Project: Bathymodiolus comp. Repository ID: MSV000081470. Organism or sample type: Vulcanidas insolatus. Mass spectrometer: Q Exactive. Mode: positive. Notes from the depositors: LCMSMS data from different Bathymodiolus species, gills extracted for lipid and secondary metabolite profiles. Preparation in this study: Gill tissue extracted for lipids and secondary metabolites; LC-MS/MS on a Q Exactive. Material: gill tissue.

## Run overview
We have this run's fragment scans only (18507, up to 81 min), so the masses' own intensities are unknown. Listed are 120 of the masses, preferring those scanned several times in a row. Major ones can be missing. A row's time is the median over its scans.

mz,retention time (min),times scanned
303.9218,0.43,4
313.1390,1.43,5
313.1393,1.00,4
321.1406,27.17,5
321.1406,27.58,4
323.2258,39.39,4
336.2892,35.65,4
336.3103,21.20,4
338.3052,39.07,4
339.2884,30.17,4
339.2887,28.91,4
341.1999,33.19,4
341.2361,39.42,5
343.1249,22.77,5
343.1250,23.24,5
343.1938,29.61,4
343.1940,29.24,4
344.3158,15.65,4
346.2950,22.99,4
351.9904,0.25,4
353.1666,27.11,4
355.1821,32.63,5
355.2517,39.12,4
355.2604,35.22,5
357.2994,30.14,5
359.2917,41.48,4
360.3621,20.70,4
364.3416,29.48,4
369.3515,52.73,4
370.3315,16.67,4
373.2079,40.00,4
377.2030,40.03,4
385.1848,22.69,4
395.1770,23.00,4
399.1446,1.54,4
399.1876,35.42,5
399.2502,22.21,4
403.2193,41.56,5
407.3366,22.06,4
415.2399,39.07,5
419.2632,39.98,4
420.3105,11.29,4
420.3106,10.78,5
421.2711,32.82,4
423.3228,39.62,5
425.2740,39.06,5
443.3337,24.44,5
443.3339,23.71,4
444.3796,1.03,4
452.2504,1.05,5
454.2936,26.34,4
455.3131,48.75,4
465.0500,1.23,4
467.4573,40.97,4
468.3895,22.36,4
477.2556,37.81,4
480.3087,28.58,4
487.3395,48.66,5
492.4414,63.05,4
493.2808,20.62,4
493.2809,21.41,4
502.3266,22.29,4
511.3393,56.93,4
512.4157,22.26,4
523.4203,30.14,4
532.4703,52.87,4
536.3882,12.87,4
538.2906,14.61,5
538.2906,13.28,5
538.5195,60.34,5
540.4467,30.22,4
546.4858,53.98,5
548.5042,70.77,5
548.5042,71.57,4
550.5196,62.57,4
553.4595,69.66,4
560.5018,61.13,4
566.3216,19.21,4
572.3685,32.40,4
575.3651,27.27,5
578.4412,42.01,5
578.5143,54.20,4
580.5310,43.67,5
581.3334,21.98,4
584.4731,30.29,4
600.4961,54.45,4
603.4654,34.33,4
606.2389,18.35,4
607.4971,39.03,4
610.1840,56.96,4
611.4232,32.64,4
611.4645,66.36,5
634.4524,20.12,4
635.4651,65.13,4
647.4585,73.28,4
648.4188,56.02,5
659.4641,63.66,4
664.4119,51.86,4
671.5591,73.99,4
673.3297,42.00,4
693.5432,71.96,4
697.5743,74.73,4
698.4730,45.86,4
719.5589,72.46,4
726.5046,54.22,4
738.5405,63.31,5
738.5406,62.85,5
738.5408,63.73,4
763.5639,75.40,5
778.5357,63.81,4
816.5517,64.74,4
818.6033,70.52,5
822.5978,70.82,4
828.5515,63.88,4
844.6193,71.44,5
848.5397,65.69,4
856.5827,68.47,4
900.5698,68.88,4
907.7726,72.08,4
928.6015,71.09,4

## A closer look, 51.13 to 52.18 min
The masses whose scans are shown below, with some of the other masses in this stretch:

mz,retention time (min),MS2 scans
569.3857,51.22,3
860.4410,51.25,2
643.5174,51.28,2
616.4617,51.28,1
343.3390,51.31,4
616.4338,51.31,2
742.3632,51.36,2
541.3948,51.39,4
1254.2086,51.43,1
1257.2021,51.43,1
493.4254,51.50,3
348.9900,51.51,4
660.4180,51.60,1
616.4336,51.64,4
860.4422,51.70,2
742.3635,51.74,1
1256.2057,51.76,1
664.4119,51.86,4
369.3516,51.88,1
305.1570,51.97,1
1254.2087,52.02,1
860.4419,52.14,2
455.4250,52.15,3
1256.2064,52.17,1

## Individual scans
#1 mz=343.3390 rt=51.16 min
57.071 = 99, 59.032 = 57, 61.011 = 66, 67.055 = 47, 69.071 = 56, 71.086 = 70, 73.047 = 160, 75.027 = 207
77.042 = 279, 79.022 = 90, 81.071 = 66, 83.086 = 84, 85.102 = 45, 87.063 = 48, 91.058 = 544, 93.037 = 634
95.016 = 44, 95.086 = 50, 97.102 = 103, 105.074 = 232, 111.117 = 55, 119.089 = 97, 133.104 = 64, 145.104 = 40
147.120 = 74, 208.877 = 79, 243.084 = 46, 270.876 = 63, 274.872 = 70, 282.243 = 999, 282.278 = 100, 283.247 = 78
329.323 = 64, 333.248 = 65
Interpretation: Fragments with one fitting formula: 111.117 C8H15+, 97.102 C7H13+, 95.086 C7H11+, 83.086 C6H11+, 81.071 C6H9+, 71.086 C5H11+, 69.071 C5H9+. No confident formula. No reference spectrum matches.

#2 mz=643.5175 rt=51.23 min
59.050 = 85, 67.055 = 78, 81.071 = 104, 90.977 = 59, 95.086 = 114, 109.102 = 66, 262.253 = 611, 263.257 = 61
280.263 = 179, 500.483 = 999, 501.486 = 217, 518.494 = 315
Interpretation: Tentatively CCCCCCCCCC=CCCC=CC(O)C(COP(=O)(O)CCN)NC(=O)CCCCCCCCCCCCCCC or a related isomer (C36H71N2O5P, [M+H]+). Class: Sphingolipids.
Fragment ions:
- 59.050 C3H7O+
- 67.055 C5H7+
- 81.071 C6H9+
- 95.086 C7H11+
- 109.102 C8H13+
- 262.253 C18H32N+
- 500.483 C34H62NO+
- 518.494 C34H64NO2+
Structure candidates for C36H71N2O5P [M+H]+, most likely first:
- CCCCCCCCCC=CCCC=CC(O)C(COP(=O)(O)CCN)NC(=O)CCCCCCCCCCCCCCC: 0.38
- none of these: 0.62

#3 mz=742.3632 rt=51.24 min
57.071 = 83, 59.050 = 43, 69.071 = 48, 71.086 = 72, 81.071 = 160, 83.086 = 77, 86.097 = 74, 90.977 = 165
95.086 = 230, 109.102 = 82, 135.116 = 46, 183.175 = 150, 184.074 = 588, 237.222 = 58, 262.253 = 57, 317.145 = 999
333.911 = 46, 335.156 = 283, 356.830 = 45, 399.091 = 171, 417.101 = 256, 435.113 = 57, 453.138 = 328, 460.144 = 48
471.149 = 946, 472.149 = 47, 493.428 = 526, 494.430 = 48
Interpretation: Fragments with one fitting formula: 109.102 C8H13+, 95.086 C7H11+, 86.097 C5H12N+, 83.086 C6H11+, 81.071 C6H9+, 71.086 C5H11+, 57.071 C4H9+. No confident formula. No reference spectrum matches.

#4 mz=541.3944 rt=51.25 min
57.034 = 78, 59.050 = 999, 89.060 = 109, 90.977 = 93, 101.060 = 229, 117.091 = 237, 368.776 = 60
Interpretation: Tentatively PPG (9), CC(O)COC(C)COC(C)COC(C)COC(C)COC(C)COC(C)COC(C)COC(C)CO (C27H56O10, [M+H]+). Class: Organooxygen compounds.
Fragment ions:
- 57.034 C3H5O+
- 59.050 C3H7O+
- 89.060 C4H9O2+
- 101.060 C5H9O2+
- 117.091 C6H13O2+
Structure candidates for C27H56O10 [M+H]+, most likely first:
- PPG (9), CC(O)COC(C)COC(C)COC(C)COC(C)COC(C)COC(C)COC(C)COC(C)CO: 0.63
- none of these: 0.37

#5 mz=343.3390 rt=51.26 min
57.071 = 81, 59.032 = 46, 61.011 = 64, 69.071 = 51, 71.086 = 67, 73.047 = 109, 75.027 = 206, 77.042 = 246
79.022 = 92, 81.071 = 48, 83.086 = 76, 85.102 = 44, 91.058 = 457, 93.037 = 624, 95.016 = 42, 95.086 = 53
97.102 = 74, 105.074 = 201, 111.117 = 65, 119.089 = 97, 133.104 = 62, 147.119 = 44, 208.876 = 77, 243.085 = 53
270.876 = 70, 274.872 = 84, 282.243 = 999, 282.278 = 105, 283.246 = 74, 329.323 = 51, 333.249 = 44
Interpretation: Fragments with one fitting formula: 111.117 C8H15+, 97.102 C7H13+, 95.086 C7H11+, 83.086 C6H11+, 71.086 C5H11+, 69.071 C5H9+. No confident formula. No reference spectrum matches.

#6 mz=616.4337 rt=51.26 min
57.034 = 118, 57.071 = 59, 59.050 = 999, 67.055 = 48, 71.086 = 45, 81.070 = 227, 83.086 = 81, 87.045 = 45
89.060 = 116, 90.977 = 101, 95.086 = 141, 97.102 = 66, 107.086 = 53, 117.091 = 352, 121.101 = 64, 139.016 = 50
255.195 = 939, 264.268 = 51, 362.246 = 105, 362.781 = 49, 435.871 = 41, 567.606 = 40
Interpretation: Tentatively the lipid PE 28:1 (C33H64NO8P, [M+H-H2O]+). Another ion of the same compound would help confirm this.
Fragment ions:
- 57.034 C3H5O+
- 57.071 C4H9+
- 59.050 C3H7O+
- 67.055 C5H7+
- 71.086 C5H11+
- 81.070 C6H9+
- 83.086 C6H11+
- 87.045 C4H7O2+
- 95.086 C7H11+
- 97.102 C7H13+
- 107.086 C8H11+
- 117.091 C6H13O2+
- 121.101 C9H13+
- 139.016 C3H8O4P+
- 255.195 C15H27O3+
- 264.268 C18H34N+
- 362.246 C18H37NO4P+

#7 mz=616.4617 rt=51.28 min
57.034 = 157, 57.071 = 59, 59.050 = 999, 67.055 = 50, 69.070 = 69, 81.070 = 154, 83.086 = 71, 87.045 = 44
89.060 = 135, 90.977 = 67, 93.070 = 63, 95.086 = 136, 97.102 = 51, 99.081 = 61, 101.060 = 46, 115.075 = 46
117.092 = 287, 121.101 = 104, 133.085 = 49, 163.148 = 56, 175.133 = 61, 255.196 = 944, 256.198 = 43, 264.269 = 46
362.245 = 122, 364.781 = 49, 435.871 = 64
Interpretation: Tentatively PPG (10), CC(O)COC(C)COC(C)COC(C)COC(C)COC(C)COC(C)COC(C)COC(C)COC(C)CO or a related isomer (C30H62O11, [M+NH4]+).
Fragment ions:
- 57.034 C3H5O+
- 57.071 C4H9+
- 59.050 C3H7O+
- 67.055 C5H7+
- 69.070 C5H9+
- 81.070 C6H9+
- 83.086 C6H11+
- 87.045 C4H7O2+
- 89.060 C4H9O2+
- 93.070 C7H9+
- 95.086 C7H11+
- 97.102 C7H13+
- 99.081 C6H11O+
- 101.060 C5H9O2+
- 115.075 C6H11O2+
- 117.092 C6H13O2+
- 121.101 C9H13+
- 133.085 C6H13O3+
- 163.148 C12H19+
- 175.133 C9H19O3+
- 255.196 C15H27O3+
- 264.269 C18H34N+
Structure candidates for C30H62O11 [M+NH4]+, most likely first:
- PPG (10), CC(O)COC(C)COC(C)COC(C)COC(C)COC(C)COC(C)COC(C)COC(C)COC(C)CO: 0.13
- none of these: 0.87

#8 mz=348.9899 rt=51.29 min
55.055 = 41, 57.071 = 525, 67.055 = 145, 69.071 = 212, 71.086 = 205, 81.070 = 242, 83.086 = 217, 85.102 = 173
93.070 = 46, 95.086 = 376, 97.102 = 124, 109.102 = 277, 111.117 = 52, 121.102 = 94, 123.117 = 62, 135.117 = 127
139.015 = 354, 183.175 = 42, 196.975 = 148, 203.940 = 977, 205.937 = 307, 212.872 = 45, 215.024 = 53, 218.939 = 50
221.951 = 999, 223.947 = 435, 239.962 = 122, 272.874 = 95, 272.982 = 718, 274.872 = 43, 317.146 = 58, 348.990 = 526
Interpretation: The ion is C9H18Cl3NaO4P+.

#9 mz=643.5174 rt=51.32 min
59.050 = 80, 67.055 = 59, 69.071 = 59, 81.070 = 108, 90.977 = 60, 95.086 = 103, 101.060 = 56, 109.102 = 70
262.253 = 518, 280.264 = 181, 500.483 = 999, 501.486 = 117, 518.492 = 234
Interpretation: Tentatively CCCCCCCCCC=CCCC=CC(O)C(COP(=O)(O)CCN)NC(=O)CCCCCCCCCCCCCCC or a related isomer (C36H71N2O5P, [M+H]+).
Fragment ions:
- 59.050 C3H7O+
- 67.055 C5H7+
- 69.071 C5H9+
- 81.070 C6H9+
- 95.086 C7H11+
- 101.060 C5H9O2+
- 109.102 C8H13+
- 262.253 C18H32N+
- 280.264 C18H34NO+
- 500.483 C34H62NO+
Structure candidates for C36H71N2O5P [M+H]+, most likely first:
- CCCCCCCCCC=CCCC=CC(O)C(COP(=O)(O)CCN)NC(=O)CCCCCCCCCCCCCCC: 0.38
- none of these: 0.62

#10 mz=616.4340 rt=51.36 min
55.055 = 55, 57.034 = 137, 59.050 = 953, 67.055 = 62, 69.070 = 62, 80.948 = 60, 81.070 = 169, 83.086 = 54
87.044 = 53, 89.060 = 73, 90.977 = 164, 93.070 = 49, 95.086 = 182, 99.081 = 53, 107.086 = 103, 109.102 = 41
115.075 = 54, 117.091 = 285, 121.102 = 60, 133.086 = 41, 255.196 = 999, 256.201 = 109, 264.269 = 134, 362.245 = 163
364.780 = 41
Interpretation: Tentatively the lipid PE 28:1 (C33H64NO8P, [M+H-H2O]+). Another ion of the same compound would help confirm this.
Fragment ions:
- 55.055 C4H7+
- 57.034 C3H5O+
- 59.050 C3H7O+
- 67.055 C5H7+
- 69.070 C5H9+
- 81.070 C6H9+
- 83.086 C6H11+
- 87.044 C4H7O2+
- 93.070 C7H9+
- 95.086 C7H11+
- 99.081 C6H11O+
- 107.086 C8H11+
- 109.102 C8H13+
- 115.075 C6H11O2+
- 117.091 C6H13O2+
- 121.102 C9H13+
- 255.196 C15H27O3+
- 264.269 C18H34N+
- 362.245 C22H34O4+•

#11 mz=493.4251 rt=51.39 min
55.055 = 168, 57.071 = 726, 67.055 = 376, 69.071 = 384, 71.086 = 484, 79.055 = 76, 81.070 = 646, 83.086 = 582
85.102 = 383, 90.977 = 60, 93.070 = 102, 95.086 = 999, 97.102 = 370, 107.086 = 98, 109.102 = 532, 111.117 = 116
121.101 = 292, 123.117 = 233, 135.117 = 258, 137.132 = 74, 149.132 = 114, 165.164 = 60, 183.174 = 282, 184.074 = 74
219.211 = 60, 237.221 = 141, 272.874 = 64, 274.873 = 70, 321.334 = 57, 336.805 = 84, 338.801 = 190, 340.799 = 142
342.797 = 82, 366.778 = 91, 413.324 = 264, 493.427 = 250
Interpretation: Best ion formula, uncertain: C31H57O4+.
Fragment ions:
- 55.055 C4H7+
- 57.071 C4H9+
- 67.055 C5H7+
- 69.071 C5H9+
- 71.086 C5H11+
- 79.055 C6H7+
- 81.070 C6H9+
- 83.086 C6H11+
- 85.102 C6H13+
- 93.070 C7H9+
- 95.086 C7H11+
- 97.102 C7H13+
- 107.086 C8H11+
- 109.102 C8H13+
- 111.117 C8H15+
- 121.101 C9H13+
- 123.117 C9H15+
- 135.117 C10H15+
- 137.132 C10H17+
- 149.132 C11H17+
- 165.164 C12H21+
- 183.174 C12H23O+
- 219.211 C16H27+
- 237.221 C16H29O+
- 493.427 C31H57O4+ (precursor)

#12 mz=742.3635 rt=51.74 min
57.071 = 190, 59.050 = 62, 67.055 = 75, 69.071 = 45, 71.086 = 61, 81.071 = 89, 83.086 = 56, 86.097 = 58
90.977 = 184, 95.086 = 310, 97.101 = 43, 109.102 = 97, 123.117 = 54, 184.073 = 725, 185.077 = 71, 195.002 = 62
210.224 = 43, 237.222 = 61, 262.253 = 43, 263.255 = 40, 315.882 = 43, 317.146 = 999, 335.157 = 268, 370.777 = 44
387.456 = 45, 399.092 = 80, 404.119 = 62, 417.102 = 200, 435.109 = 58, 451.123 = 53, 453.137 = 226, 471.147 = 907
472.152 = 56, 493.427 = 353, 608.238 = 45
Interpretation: Fragments with one fitting formula: 123.117 C9H15+, 109.102 C8H13+, 95.086 C7H11+, 86.097 C5H12N+, 83.086 C6H11+, 81.071 C6H9+, 71.086 C5H11+, 67.055 C5H7+. No confident formula. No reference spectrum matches.

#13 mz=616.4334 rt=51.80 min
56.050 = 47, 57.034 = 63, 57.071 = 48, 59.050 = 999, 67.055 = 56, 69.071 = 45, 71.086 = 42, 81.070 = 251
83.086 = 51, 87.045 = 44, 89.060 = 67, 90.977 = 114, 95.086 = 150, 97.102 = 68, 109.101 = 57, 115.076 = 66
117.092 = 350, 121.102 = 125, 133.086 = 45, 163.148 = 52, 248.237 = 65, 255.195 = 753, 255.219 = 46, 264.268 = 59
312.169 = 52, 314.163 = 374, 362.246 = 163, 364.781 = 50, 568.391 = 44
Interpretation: Tentatively the lipid PE 28:1 (C33H64NO8P, [M+H-H2O]+). Another ion of the same compound would help confirm this.
Fragment ions:
- 56.050 C3H6N+
- 57.034 C3H5O+
- 57.071 C4H9+
- 59.050 C3H7O+
- 67.055 C5H7+
- 69.071 C5H9+
- 71.086 C5H11+
- 81.070 C6H9+
- 83.086 C6H11+
- 87.045 C4H7O2+
- 95.086 C7H11+
- 97.102 C7H13+
- 109.101 C8H13+
- 115.076 C6H11O2+
- 117.092 C6H13O2+
- 121.102 C9H13+
- 163.148 C12H19+
- 248.237 C17H30N+
- 264.268 C18H34N+
- 362.246 C18H37NO4P+

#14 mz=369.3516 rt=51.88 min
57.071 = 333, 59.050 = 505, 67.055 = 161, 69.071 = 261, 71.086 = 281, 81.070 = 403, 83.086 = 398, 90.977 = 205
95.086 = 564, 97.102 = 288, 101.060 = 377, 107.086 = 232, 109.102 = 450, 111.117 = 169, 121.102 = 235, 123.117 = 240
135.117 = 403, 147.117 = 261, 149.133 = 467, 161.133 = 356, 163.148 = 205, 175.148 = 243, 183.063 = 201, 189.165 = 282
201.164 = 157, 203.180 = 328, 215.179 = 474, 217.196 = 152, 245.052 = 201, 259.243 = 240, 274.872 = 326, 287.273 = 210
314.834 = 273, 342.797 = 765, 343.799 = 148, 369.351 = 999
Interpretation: The ion is C27H45+.
Fragment ions:
- 57.071 C4H9+
- 67.055 C5H7+
- 69.071 C5H9+
- 71.086 C5H11+
- 81.070 C6H9+
- 83.086 C6H11+
- 95.086 C7H11+
- 97.102 C7H13+
- 107.086 C8H11+
- 109.102 C8H13+
- 111.117 C8H15+
- 121.102 C9H13+
- 123.117 C9H15+
- 135.117 C10H15+
- 147.117 C11H15+
- 149.133 C11H17+
- 161.133 C12H17+
- 163.148 C12H19+
- 175.148 C13H19+
- 189.165 C14H21+
- 201.164 C15H21+
- 203.180 C15H23+
- 217.196 C16H25+
- 259.243 C19H31+
- 287.273 C21H35+
- 369.351 C27H45+ (precursor)
Structure candidates, most likely first:
- Cholesterol, CC(C)CCCC(C)C1CCC2C3CC=C4CC(O)CCC4(C)C3CCC12C as [M+H-H2O]+: 0.12
- CCCCCCC(C)C1CCC2C3CC=C4CC(O)CCC4(C)C3CCC12C as [M+H-H2O]+: 0.09
- 5beta-cholestane-3alpha,7alpha-diol, CC(C)CCCC(C)C1CCC2C3C(O)CC4CC(O)CCC4(C)C3CCC12C as [M+H-2H2O]+: 0.09
- 5-beta-cholestan-3-beta,6-beta-diol, CC(C)CCCC(C)C1CCC2C3CC(O)C4CC(O)CCC4(C)C3CCC12C as [M+H-2H2O]+: 0.05
- CC(CCC(C)(C)C)C1CCC2C3CC=C4CC(O)CCC4(C)C3CCC12C as [M+H-H2O]+: 0.05
- none of these: 0.60

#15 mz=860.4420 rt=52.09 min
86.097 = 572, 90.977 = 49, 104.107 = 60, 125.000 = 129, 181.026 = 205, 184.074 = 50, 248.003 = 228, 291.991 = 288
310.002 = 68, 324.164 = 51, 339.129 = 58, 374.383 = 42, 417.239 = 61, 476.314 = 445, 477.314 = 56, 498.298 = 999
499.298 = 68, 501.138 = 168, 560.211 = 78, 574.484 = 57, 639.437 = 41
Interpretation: Fragments with one fitting formula: 104.107 C5H14NO+, 86.097 C5H12N+. No confident formula. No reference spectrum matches.

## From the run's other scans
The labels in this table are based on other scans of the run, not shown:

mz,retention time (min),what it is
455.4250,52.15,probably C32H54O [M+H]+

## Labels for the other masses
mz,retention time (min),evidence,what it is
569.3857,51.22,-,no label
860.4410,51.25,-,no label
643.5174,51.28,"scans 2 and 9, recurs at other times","tentatively CCCCCCCCCC=CCCC=CC(O)C(COP(=O)(O)CCN)NC(=O)CCCCCCCCCCCCCCC or an isomer, C36H71N2O5P [M+H]+ (perhaps background, or a peak's tail)"
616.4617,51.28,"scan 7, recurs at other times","tentatively PPG (10) or an isomer, C30H62O11 [M+NH4]+, usually a lab contaminant (perhaps background, or a peak's tail)"
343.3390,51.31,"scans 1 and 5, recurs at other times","no label (perhaps background, or a peak's tail)"
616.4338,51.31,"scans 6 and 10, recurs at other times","tentatively PE 28:1, C33H64NO8P [M+H-H2O]+ (perhaps background, or a peak's tail)"
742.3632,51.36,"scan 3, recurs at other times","no label (perhaps background, or a peak's tail)"
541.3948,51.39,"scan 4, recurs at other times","tentatively PPG (9), C27H56O10 [M+H]+, usually a lab contaminant (perhaps background, or a peak's tail)"
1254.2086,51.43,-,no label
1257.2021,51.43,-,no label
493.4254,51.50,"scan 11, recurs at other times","tentatively C31H57O4+ (perhaps background, or a peak's tail)"
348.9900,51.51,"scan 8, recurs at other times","probably C9H18Cl3NaO4P+ (perhaps background, or a peak's tail)"
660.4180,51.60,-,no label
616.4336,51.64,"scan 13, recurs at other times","tentatively PE 28:1, C33H64NO8P [M+H-H2O]+ (perhaps background, or a peak's tail)"
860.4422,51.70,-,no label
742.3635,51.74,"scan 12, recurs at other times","no label (perhaps background, or a peak's tail)"
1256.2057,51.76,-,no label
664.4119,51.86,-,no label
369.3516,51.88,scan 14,C27H45+
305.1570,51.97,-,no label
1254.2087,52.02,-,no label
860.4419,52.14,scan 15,no label
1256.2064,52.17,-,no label